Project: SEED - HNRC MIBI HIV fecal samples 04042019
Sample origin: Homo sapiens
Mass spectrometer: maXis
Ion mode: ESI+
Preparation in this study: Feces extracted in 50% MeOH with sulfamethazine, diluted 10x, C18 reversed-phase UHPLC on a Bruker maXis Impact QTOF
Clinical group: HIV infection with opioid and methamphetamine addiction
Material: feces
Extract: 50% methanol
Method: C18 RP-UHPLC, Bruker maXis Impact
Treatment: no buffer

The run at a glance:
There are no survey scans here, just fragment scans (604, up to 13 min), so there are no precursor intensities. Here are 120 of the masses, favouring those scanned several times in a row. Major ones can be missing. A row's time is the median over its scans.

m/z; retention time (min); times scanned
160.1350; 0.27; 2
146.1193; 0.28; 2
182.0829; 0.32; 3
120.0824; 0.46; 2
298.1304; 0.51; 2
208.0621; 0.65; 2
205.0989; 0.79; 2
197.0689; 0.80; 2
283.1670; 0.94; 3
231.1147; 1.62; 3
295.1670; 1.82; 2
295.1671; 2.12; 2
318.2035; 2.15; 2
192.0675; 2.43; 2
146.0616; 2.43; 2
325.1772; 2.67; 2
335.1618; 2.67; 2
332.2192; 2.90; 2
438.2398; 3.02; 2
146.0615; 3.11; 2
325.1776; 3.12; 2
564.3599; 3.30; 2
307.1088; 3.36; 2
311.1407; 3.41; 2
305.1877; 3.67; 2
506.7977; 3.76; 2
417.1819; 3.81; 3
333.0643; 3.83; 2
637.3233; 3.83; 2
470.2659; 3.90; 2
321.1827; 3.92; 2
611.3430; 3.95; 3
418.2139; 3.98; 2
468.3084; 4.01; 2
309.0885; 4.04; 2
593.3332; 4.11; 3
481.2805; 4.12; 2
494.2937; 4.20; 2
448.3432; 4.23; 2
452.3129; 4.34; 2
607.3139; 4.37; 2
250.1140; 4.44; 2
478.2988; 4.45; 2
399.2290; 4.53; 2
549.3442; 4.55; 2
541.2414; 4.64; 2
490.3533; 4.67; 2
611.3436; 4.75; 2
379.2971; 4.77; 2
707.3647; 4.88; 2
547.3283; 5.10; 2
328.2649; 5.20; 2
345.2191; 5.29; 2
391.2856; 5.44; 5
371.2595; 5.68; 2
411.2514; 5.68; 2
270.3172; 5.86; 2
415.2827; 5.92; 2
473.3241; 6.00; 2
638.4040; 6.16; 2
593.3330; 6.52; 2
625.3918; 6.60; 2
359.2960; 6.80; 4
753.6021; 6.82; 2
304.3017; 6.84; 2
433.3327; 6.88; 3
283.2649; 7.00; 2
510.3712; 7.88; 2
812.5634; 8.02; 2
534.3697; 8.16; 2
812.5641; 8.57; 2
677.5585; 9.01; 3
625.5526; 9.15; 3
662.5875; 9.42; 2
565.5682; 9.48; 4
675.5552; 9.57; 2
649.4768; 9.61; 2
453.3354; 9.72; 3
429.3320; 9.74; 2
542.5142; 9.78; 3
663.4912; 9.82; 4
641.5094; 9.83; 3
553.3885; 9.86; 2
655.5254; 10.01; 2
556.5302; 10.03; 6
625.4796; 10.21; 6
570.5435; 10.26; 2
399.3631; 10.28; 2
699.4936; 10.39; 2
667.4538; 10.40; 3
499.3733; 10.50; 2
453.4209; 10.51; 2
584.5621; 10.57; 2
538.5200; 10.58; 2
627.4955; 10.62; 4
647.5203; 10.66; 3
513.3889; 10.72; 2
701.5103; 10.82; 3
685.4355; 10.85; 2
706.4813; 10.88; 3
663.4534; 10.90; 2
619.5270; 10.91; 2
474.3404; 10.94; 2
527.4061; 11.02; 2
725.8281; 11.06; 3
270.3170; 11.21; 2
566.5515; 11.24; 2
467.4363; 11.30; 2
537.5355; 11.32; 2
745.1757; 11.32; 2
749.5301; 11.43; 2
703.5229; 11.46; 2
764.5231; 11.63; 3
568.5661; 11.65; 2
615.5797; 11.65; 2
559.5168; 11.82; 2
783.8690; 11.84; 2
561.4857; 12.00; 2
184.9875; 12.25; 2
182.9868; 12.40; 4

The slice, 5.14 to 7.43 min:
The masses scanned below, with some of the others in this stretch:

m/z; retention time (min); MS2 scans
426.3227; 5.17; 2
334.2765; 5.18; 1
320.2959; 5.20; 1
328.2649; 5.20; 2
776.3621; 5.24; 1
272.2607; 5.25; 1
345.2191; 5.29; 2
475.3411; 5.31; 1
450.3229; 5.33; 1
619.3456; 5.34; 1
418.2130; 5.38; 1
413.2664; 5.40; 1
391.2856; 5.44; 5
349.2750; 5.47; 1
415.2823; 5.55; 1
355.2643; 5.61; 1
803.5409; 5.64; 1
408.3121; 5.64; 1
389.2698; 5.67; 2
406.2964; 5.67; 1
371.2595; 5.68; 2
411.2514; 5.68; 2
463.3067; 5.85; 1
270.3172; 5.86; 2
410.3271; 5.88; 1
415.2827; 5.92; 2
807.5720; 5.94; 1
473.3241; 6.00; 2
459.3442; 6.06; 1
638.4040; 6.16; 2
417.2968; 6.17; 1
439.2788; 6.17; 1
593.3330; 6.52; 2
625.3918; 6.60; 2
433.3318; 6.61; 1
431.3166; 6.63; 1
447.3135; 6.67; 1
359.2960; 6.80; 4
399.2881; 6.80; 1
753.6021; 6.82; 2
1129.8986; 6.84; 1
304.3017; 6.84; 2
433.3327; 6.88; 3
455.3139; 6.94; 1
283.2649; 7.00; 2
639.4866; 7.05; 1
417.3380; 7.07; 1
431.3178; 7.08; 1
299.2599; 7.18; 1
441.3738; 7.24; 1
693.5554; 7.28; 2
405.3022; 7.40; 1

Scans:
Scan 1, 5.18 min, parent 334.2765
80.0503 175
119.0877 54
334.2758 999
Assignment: The ion is C21H36NO2+. A better scan would help confirm this.
Annotated peaks:
- 80.0503 C5H6N+
- 119.0877 C9H11+
- 334.2758 C21H36NO2+ precursor

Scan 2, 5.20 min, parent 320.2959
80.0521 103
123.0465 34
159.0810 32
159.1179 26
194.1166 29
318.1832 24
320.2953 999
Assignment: Best ion formula, uncertain: C21H38NO+. A better scan would help confirm this.

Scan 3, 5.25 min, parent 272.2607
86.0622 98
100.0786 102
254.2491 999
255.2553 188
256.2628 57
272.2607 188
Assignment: Best ion formula, uncertain: C16H34NO2+. A better scan would help confirm this.
Annotated peaks:
- 86.0622 C4H8NO+
- 254.2491 C16H32NO+ (H2O lost)
- 272.2607 C16H34NO2+ precursor

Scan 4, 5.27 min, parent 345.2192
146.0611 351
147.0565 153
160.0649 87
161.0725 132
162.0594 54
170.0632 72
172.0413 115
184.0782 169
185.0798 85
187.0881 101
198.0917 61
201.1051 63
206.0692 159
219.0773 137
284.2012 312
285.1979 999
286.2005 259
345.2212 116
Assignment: Ion C20H29N2O3+, likely [M+H]+ of C20H28N2O3; structure open.
Annotated peaks:
- 146.0611 C9H8NO+
- 147.0565 C8H7N2O+
- 161.0725 C9H9N2O+
- 172.0413 C10H6NO2+
- 184.0782 C12H10NO+
- 187.0881 C11H11N2O+
- 198.0917 C13H12NO+
- 201.1051 C12H13N2O+
- 219.0773 C11H11N2O3+
- 284.2012 C19H26NO+ (CH3NO2 lost)
- 285.1979 C18H25N2O+ (C2H4O2 lost)
- 345.2212 C20H29N2O3+ precursor

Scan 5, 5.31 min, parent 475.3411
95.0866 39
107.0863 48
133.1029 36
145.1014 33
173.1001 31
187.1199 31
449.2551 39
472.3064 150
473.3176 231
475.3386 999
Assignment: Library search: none. Formula: undetermined. Small ions: 133.1029 C10H13+, 95.0866 C7H11+.

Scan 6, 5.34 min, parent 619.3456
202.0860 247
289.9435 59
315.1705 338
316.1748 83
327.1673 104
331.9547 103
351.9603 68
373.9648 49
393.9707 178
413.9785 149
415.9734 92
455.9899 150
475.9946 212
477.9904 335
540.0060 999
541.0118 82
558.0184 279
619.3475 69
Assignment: Best ion formula, uncertain: C33H48N4NaO6+. A better scan would help confirm this. Much of the strong signal is not assigned to this ion.

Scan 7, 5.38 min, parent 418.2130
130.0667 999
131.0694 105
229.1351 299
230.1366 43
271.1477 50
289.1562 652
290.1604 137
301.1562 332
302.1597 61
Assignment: Ion C25H28N3O3+, likely [M+H]+ of C25H27N3O3; structure open.
Annotated peaks:
- 130.0667 C9H8N+
- 229.1351 C14H17N2O+
- 271.1477 C16H19N2O2+
- 289.1562 C16H21N2O3+
- 301.1562 C17H21N2O3+

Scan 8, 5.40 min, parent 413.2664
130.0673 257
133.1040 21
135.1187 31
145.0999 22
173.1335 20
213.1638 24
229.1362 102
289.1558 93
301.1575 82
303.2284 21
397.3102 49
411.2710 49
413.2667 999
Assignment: Best ion formula, uncertain: C24H38NaO4+. A better scan would help confirm this.

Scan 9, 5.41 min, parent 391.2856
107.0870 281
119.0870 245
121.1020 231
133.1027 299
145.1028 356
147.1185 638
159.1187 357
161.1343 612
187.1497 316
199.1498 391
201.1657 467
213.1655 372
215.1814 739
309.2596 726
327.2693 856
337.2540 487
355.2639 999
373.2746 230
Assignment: [M+H]+, C24H38O4, CC(CCC(=O)O)C1CCC2C3CCC4CC(O)CCC4(C)C3CC(=O)C12C, 12-Ketolithocholic acid [level 2] Regioisomers cannot be ruled out by MS2.
Annotated peaks:
- 107.0870 C8H11+
- 119.0870 C9H11+
- 121.1020 C9H13+
- 133.1027 C10H13+
- 145.1028 C11H13+
- 147.1185 C11H15+
- 159.1187 C12H15+
- 161.1343 C12H17+
- 187.1497 C14H19+
- 199.1498 C15H19+
- 201.1657 C15H21+
- 213.1655 C16H21+
- 215.1814 C16H23+
- 309.2596 C23H33+
- 327.2693 C23H35O+ (CH2O2 + H2O lost)
- 337.2540 C24H33O+ (3 H2O lost)
- 355.2639 C24H35O2+ (2 H2O lost)
- 373.2746 C24H37O3+ (H2O lost)

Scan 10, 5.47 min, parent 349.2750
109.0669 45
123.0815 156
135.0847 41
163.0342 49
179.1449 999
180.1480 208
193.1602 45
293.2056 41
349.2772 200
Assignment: [M+H]+ of C22H36O3; a weak lead is 12,15-Epoxy-13,14-dimethyleicosa-10,12,14-trienoic acid, CCCCCc1oc(C=CCCCCCCCCC(=O)O)c(C)c1C or something close to it.
Annotated peaks:
- 109.0669 C7H9O+
- 123.0815 C8H11O+
- 179.1449 C12H19O+
- 193.1602 C13H21O+
- 349.2772 C22H37O3+ precursor

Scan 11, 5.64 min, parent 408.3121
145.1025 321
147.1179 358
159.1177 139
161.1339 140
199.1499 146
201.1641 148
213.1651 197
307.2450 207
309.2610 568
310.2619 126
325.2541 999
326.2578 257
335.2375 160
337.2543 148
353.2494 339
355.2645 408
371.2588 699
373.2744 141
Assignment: Likely 12-Ketolithocholic acid, CC(CCC(=O)O)C1CCC2C3CCC4CC(O)CCC4(C)C3CC(=O)C12C or a close isomer (C24H38O4, [M+NH4]+). Likely class: Steroids and steroid derivatives.
Annotated peaks:
- 145.1025 C11H13+
- 147.1179 C11H15+
- 159.1177 C12H15+
- 161.1339 C12H17+
- 199.1499 C15H19+
- 201.1641 C15H21+
- 213.1651 C16H21+
- 307.2450 C23H31+
- 309.2610 C23H33+
- 325.2541 C23H33O+
- 337.2543 C24H33O+
- 355.2645 C24H35O2+ (2 H2O + NH3 lost)
- 373.2744 C24H37O3+ (H2O + NH3 lost)
Possible structures for C24H38O4 [M+NH4]+ (probability):
- 12-Ketolithocholic acid, CC(CCC(=O)O)C1CCC2C3CCC4CC(O)CCC4(C)C3CC(=O)C12C 40%
- 7alpha-hydroxy-3-oxo-5beta-cholan-24-oate, CC(CCC(=O)O)C1CCC2C3C(O)CC4CC(=O)CCC4(C)C3CCC12C 8%
- 7beta-Hydroxy-12-oxo-5beta-cholan-24-oic Acid, CC(CCC(=O)O)C1CCC2C3C(O)CC4CCCCC4(C)C3CC(=O)C12C 5%
- CC(CCC(=O)O)C1CCC2C3CC(=O)C4CC(O)CCC4(C)C3CCC12C 3%
- other 44%

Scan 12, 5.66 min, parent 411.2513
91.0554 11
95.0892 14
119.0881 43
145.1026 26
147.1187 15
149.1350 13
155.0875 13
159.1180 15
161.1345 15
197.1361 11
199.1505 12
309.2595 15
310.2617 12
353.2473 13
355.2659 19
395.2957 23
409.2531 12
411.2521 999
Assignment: Ion C24H36NaO4+, likely [M+Na]+ of C24H36O4; structure open. A better scan would help confirm this.
Annotated peaks:
- 91.0554 C7H7+
- 145.1026 C11H13+
- 147.1187 C11H15+
- 149.1350 C11H17+
- 155.0875 C12H11+
- 159.1180 C12H15+
- 161.1345 C12H17+
- 199.1505 C15H19+
- 353.2473 C22H34NaO2+ (C2H2O2 lost)
- 411.2521 C24H36NaO4+ precursor
Possible structures for C24H36O4 [M+Na]+ (probability):
- 3,12-Diketocholanic acid, CC(CCC(=O)O)C1CCC2C3CCC4CC(=O)CCC4(C)C3CC(=O)C12C 32%
- 7alpha-hydroxy-3-oxochol-4-en-24-oate, CC(CCC(=O)O)C1CCC2C3C(O)CC4=CC(=O)CCC4(C)C3CCC12C 13%
- 3,6-Diketocholanic acid, CC(CCC(=O)O)C1CCC2C3CC(=O)C4CC(=O)CCC4(C)C3CCC12C 7%
- CC(CCC(=O)O)C1CC(=O)C2=C3CCC4CC(O)CCC4(C)C3CCC21C 4%
- other 44%

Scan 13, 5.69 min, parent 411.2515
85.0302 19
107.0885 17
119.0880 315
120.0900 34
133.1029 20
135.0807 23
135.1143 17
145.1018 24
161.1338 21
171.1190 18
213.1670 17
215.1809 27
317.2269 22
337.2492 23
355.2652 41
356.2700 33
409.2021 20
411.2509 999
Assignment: Best ion formula, uncertain: C24H36NaO4+. A better scan would help confirm this.
Annotated peaks:
- 85.0302 C4H5O2+
- 119.0880 C9H11+
- 133.1029 C10H13+
- 135.0807 C9H11O+
- 145.1018 C11H13+
- 161.1338 C12H17+
- 171.1190 C13H15+
- 213.1670 C16H21+
- 411.2509 C24H36NaO4+ precursor

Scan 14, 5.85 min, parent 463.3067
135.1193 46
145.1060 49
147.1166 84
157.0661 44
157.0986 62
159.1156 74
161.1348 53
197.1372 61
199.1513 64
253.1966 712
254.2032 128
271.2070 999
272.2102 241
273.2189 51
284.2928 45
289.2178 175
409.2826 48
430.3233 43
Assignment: Ion C27H43O6+, likely [M+H]+ of C27H42O6; structure open. A better scan would help confirm this.
Annotated peaks:
- 135.1193 C10H15+
- 157.0661 C11H9O+
- 161.1348 C12H17+
- 199.1513 C15H19+
- 253.1966 C19H25+
- 271.2070 C19H27O+
- 289.2178 C19H29O2+

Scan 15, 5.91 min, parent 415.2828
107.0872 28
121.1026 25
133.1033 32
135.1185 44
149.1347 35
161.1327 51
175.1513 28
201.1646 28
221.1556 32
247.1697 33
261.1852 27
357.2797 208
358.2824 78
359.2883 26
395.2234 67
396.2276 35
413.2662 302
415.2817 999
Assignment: The ion is C24H40NaO4+.

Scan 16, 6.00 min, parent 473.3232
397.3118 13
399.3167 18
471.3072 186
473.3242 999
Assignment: Best ion formula, uncertain: C27H46NaO5+. A better scan would help confirm this.

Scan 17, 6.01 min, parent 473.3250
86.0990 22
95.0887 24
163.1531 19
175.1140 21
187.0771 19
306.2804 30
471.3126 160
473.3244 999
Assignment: The ion is C27H46NaO5+. A better scan would help confirm this.

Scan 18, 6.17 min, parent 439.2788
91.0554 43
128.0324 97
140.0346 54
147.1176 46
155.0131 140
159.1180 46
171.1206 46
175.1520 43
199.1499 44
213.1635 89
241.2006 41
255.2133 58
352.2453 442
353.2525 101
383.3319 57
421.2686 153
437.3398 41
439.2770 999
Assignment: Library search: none. Formula: undetermined. Mass differences fit H2O to 421.2686. Small ions: 91.0554 C7H7+.

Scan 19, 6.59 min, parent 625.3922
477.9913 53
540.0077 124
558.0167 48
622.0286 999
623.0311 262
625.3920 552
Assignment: The ion is C32H58NaO10+. Another ion of the same compound would help confirm this. Much of the strong signal is not assigned to this ion.

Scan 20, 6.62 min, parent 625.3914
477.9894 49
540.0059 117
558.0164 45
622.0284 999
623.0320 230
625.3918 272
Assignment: The ion is C32H58NaO10+. Another ion of the same compound would help confirm this. Much of the strong signal is not assigned to this ion.

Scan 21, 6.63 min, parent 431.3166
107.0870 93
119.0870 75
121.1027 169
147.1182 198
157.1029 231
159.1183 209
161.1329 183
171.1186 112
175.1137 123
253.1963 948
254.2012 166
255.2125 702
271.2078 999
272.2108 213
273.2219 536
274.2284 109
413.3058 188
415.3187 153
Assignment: Ion C27H43O4+, likely [M+H]+ of C27H42O4; structure open.
Annotated peaks:
- 107.0870 C8H11+
- 119.0870 C9H11+
- 121.1027 C9H13+
- 147.1182 C11H15+
- 157.1029 C12H13+
- 159.1183 C12H15+
- 161.1329 C12H17+
- 171.1186 C13H15+
- 175.1137 C12H15O+
- 253.1963 C19H25+
- 255.2125 C19H27+
- 271.2078 C19H27O+
- 273.2219 C19H29O+
- 413.3058 C27H41O3+ (H2O lost)
Possible structures for C27H42O4 [M+H]+ (probability):
- Isonarthogenin, CC1C2C(CC3C4CC=C5CC(O)CCC5(C)C4CCC32C)OC12CCC(CO)CO2 5%
- CC1C2C(CC3C4CCC5CC(O)CCC5(C)C4C=CC32C)OC12CCC(C)(O)CO2 5%
- CC(C=O)CCC1(O)OC2CC3C4CC=C5CC(O)CCC5(C)C4CCC3(C)C2C1C 4%
- Nuatigenin, CC1C2C(CC3C4CC=C5CC(O)CCC5(C)C4CCC32C)OC12CCC(C)(CO)O2 3%
- CC(CCC1OC2CC3C4CC=C5CC(O)CCC5(C)C4CCC3(C)C2C1C)C(=O)O 3%
- other 80%

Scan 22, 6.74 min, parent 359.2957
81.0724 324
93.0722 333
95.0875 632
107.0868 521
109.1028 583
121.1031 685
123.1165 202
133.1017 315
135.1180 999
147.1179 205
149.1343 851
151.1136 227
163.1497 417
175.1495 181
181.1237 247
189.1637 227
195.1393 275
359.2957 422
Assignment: Tentatively Lithocholic acid, CC(CCC(=O)O)C1CCC2C3CCC4CC(O)CCC4(C)C3CCC12C (C24H40O3, [M+H-H2O]+). Likely class: Steroids and steroid derivatives.
Annotated peaks:
- 95.0875 C7H11+
- 107.0868 C8H11+
- 109.1028 C8H13+
- 121.1031 C9H13+
- 123.1165 C9H15+
- 133.1017 C10H13+
- 135.1180 C10H15+
- 147.1179 C11H15+
- 149.1343 C11H17+
- 151.1136 C10H15O+
- 163.1497 C12H19+
- 175.1495 C13H19+
- 181.1237 C11H17O2+
- 195.1393 C12H19O2+
- 359.2957 C24H39O2+ precursor
Possible structures for C24H40O3 [M+H-H2O]+ (probability):
- Lithocholic acid, CC(CCC(=O)O)C1CCC2C3CCC4CC(O)CCC4(C)C3CCC12C 59%
- CC(CCC(=O)O)C1CCC2C3CCC4CCCC(O)C4(C)C3CCC12C 4%
- 7alpha-Hydroxy-5beta-cholan-24-oic Acid, CC(CCC(=O)O)C1CCC2C3C(O)CC4CCCCC4(C)C3CCC12C 3%
- other 34%

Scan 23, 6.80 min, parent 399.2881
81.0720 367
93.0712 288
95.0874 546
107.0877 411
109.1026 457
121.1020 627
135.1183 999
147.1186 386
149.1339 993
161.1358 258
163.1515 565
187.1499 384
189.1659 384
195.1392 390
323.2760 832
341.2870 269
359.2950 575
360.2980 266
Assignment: Comes out with scan 22, and the two masses fit one molecule, C24H40O3, as [M+H-H2O]+ there and [M+Na]+ here. [M+Na]+ of Lithocholic acid (C24H40O3); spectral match. C(CC(C)C1CCC2C3CCC4CC(O)CCC4(C)C3CCC12C)C(=O)O A positional isomer or stereoisomer could give the same spectrum.
Annotated peaks:
- 95.0874 C7H11+
- 107.0877 C8H11+
- 109.1026 C8H13+
- 121.1020 C9H13+
- 135.1183 C10H15+
- 147.1186 C11H15+
- 149.1339 C11H17+
- 187.1499 C14H19+
- 189.1659 C14H21+
- 195.1392 C12H19O2+

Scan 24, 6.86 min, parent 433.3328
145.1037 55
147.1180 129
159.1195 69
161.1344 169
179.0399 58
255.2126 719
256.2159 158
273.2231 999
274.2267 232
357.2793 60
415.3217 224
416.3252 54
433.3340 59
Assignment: [M+H]+ of C27H44O4; a weak lead is Barbourgenin, CC1C2C(CC3C4CCC5CC(O)CCC5(C)C4CCC32C)OC12CCC(CO)CO2 or something close to it.
Annotated peaks:
- 145.1037 C11H13+
- 147.1180 C11H15+
- 159.1195 C12H15+
- 161.1344 C12H17+
- 255.2126 C19H27+
- 273.2231 C19H29O+
- 357.2793 C24H37O2+ (C3H8O2 lost)
- 415.3217 C27H43O3+ (H2O lost)
- 433.3340 C27H45O4+ precursor

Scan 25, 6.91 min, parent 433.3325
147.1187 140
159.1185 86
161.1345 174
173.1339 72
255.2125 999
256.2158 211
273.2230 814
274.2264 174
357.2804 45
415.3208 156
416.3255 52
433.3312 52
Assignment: [M+H]+ of C27H44O4; a weak lead is Barbourgenin, CC1C2C(CC3C4CCC5CC(O)CCC5(C)C4CCC32C)OC12CCC(CO)CO2 or something close to it.
Annotated peaks:
- 147.1187 C11H15+
- 159.1185 C12H15+
- 161.1345 C12H17+
- 173.1339 C13H17+
- 255.2125 C19H27+
- 273.2230 C19H29O+
- 357.2804 C24H37O2+ (C3H8O2 lost)
- 415.3208 C27H43O3+ (H2O lost)
- 433.3312 C27H45O4+ precursor

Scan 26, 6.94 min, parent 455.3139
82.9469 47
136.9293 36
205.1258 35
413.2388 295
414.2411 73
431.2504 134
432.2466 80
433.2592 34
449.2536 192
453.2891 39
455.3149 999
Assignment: Comes out with scan 24, and the two masses fit one molecule, C27H44O4, as [M+H]+ there and [M+Na]+ here. So this ion is probably C27H44NaO4+.

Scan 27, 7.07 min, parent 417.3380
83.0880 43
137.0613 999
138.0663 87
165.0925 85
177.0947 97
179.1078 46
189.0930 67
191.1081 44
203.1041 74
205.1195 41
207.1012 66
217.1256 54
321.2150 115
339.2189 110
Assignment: The ion is C27H45O3+. A better scan would help confirm this.
Annotated peaks:
- 137.0613 C8H9O2+
- 165.0925 C10H13O2+
- 179.1078 C11H15O2+
- 189.0930 C12H13O2+
- 191.1081 C12H15O2+
- 217.1256 C14H17O2+

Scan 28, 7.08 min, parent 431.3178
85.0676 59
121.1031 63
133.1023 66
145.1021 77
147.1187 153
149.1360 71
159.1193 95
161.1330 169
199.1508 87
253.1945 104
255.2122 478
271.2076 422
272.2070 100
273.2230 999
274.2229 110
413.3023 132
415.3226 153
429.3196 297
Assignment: Ion C27H43O4+, likely [M+H]+ of C27H42O4; structure open. Likely class: Steroids and steroid derivatives.
Annotated peaks:
- 121.1031 C9H13+
- 133.1023 C10H13+
- 145.1021 C11H13+
- 147.1187 C11H15+
- 159.1193 C12H15+
- 161.1330 C12H17+
- 199.1508 C15H19+
- 255.2122 C19H27+
- 271.2076 C19H27O+
- 273.2230 C19H29O+

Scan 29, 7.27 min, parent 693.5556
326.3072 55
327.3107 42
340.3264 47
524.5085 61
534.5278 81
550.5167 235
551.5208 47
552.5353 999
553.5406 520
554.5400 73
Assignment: Probably PE-Cer 35:0;O3, C37H77N2O7P, as [M+H]+.
Annotated peaks:
- 326.3072 C20H40NO2+
- 340.3264 C21H42NO2+
- 524.5085 C33H66NO3+
- 534.5278 C35H68NO2+

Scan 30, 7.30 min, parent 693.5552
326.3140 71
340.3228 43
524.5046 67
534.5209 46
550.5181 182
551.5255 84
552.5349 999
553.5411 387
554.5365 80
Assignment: A weak lead: PE-Cer 35:0;O3, C37H77N2O7P, [M+H]+.
Annotated peaks:
- 340.3228 C21H42NO2+

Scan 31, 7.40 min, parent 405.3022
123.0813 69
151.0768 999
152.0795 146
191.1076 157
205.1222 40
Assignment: Likely 11'-Carboxy-gamma-chromanol, Cc1c(O)cc2c(c1C)OC(C)(CCCC(C)CCCC(C)CCC(=O)O)CC2 or a close isomer (C25H40O4, [M+H]+).
Annotated peaks:
- 123.0813 C8H11O+
- 151.0768 C9H11O2+
- 191.1076 C12H15O2+

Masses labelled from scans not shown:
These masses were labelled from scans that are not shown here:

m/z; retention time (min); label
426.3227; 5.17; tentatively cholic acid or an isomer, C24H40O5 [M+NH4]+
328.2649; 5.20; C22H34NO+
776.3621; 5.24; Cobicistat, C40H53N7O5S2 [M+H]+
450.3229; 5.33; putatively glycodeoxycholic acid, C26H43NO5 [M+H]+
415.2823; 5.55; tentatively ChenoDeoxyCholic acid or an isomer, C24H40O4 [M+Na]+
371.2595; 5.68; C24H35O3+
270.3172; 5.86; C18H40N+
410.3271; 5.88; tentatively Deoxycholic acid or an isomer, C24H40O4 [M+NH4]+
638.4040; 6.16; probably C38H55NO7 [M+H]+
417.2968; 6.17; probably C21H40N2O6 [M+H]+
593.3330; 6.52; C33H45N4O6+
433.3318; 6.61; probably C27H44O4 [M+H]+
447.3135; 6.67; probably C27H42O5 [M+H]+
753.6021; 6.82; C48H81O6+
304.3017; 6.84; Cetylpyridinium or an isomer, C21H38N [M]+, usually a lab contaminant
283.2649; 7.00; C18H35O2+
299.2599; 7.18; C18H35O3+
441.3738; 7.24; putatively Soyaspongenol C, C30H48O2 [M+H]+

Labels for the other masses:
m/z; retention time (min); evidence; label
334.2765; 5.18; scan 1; probably C21H36NO2+
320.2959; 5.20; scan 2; tentatively C21H38NO+
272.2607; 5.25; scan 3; tentatively C16H34NO2+
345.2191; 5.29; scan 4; probably C20H28N2O3 [M+H]+
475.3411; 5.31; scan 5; unassigned
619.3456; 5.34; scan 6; tentatively C33H48N4NaO6+ (the spectrum may be mixed)
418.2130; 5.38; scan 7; probably C25H27N3O3 [M+H]+
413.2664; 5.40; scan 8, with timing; probably [M+Na]+ of the molecule that gives 391.2856 (putatively 12-Ketolithocholic acid)
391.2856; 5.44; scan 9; putatively 12-Ketolithocholic acid, C24H38O4 [M+H]+
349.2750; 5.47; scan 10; tentatively 12,15-Epoxy-13,14-dimethyleicosa-10,12,14-trienoic acid or an isomer, C22H36O3 [M+H]+
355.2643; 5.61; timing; probably [M+H-2H2O]+ of the molecule that gives 408.3121 (likely 12-Ketolithocholic acid or an isomer)
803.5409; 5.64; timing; probably [2M+Na]+ of the molecule that gives 408.3121 (likely 12-Ketolithocholic acid or an isomer)
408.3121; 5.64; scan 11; likely 12-Ketolithocholic acid or an isomer, C24H38O4 [M+NH4]+
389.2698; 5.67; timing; probably [M+H]+ of the molecule that gives 411.2514 (C24H36O4)
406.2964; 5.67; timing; probably [M+NH4]+ of the molecule that gives 411.2514 (C24H36O4)
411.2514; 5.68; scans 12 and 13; probably C24H36O4 [M+Na]+
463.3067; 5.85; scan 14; probably C27H42O6 [M+H]+
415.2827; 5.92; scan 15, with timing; probably [M+Na]+ of the molecule that gives 410.3271 (tentatively Deoxycholic acid or an isomer)
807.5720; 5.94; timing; probably [2M+Na]+ of the molecule that gives 410.3271 (tentatively Deoxycholic acid or an isomer)
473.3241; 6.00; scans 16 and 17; tentatively C27H46NaO5+
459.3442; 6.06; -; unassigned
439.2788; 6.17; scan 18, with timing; probably [M+Na]+ of the molecule that gives 417.2968 (C21H40N2O6)
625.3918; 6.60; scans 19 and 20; probably C32H58NaO10+ (the spectrum may be mixed)
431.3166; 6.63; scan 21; probably C27H42O4 [M+H]+
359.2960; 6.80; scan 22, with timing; probably [M+H-H2O]+ of the molecule that gives 399.2881 (putatively Lithocholic acid)
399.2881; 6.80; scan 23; putatively Lithocholic acid, C24H40O3 [M+Na]+
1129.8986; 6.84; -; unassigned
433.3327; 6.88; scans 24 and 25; tentatively Barbourgenin or an isomer, C27H44O4 [M+H]+
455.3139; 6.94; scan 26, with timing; probably [M+Na]+ of the molecule that gives 433.3327 (tentatively Barbourgenin or an isomer)
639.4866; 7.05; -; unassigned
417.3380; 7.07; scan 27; probably C27H45O3+
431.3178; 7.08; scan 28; probably C27H42O4 [M+H]+
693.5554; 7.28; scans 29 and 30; likely PE-Cer 35:0;O3, C37H77N2O7P [M+H]+
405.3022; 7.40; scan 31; likely 11'-Carboxy-gamma-chromanol or an isomer, C25H40O4 [M+H]+

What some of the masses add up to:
- At 5.44 min, 2 masses probably come from one molecule, putatively 12-Ketolithocholic acid (C24H38O4): 391.2856 [M+H]+ and 413.2664 [M+Na]+.
- At 5.64 min, 3 masses probably come from one molecule, likely 12-Ketolithocholic acid or an isomer (C24H38O4): 408.3121 [M+NH4]+, 355.2643 [M+H-2H2O]+ and 803.5409 [2M+Na]+.
- At 5.68 min, 3 masses probably come from one molecule, C24H36O4: 411.2514 [M+Na]+, 389.2698 [M+H]+ and 406.2964 [M+NH4]+.
- At 5.88 min, 3 masses probably come from one molecule, tentatively Deoxycholic acid or an isomer (C24H40O4): 410.3271 [M+NH4]+, 415.2827 [M+Na]+ and 807.5720 [2M+Na]+.
- At 6.17 min, 2 masses probably come from one molecule, C21H40N2O6: 417.2968 [M+H]+ and 439.2788 [M+Na]+.
- At 6.80 min, 2 masses probably come from one molecule, putatively Lithocholic acid (C24H40O3): 399.2881 [M+Na]+ and 359.2960 [M+H-H2O]+.
- At 6.88 min, 2 masses probably come from one molecule, tentatively Barbourgenin or an isomer (C27H44O4): 433.3327 [M+H]+ and 455.3139 [M+Na]+.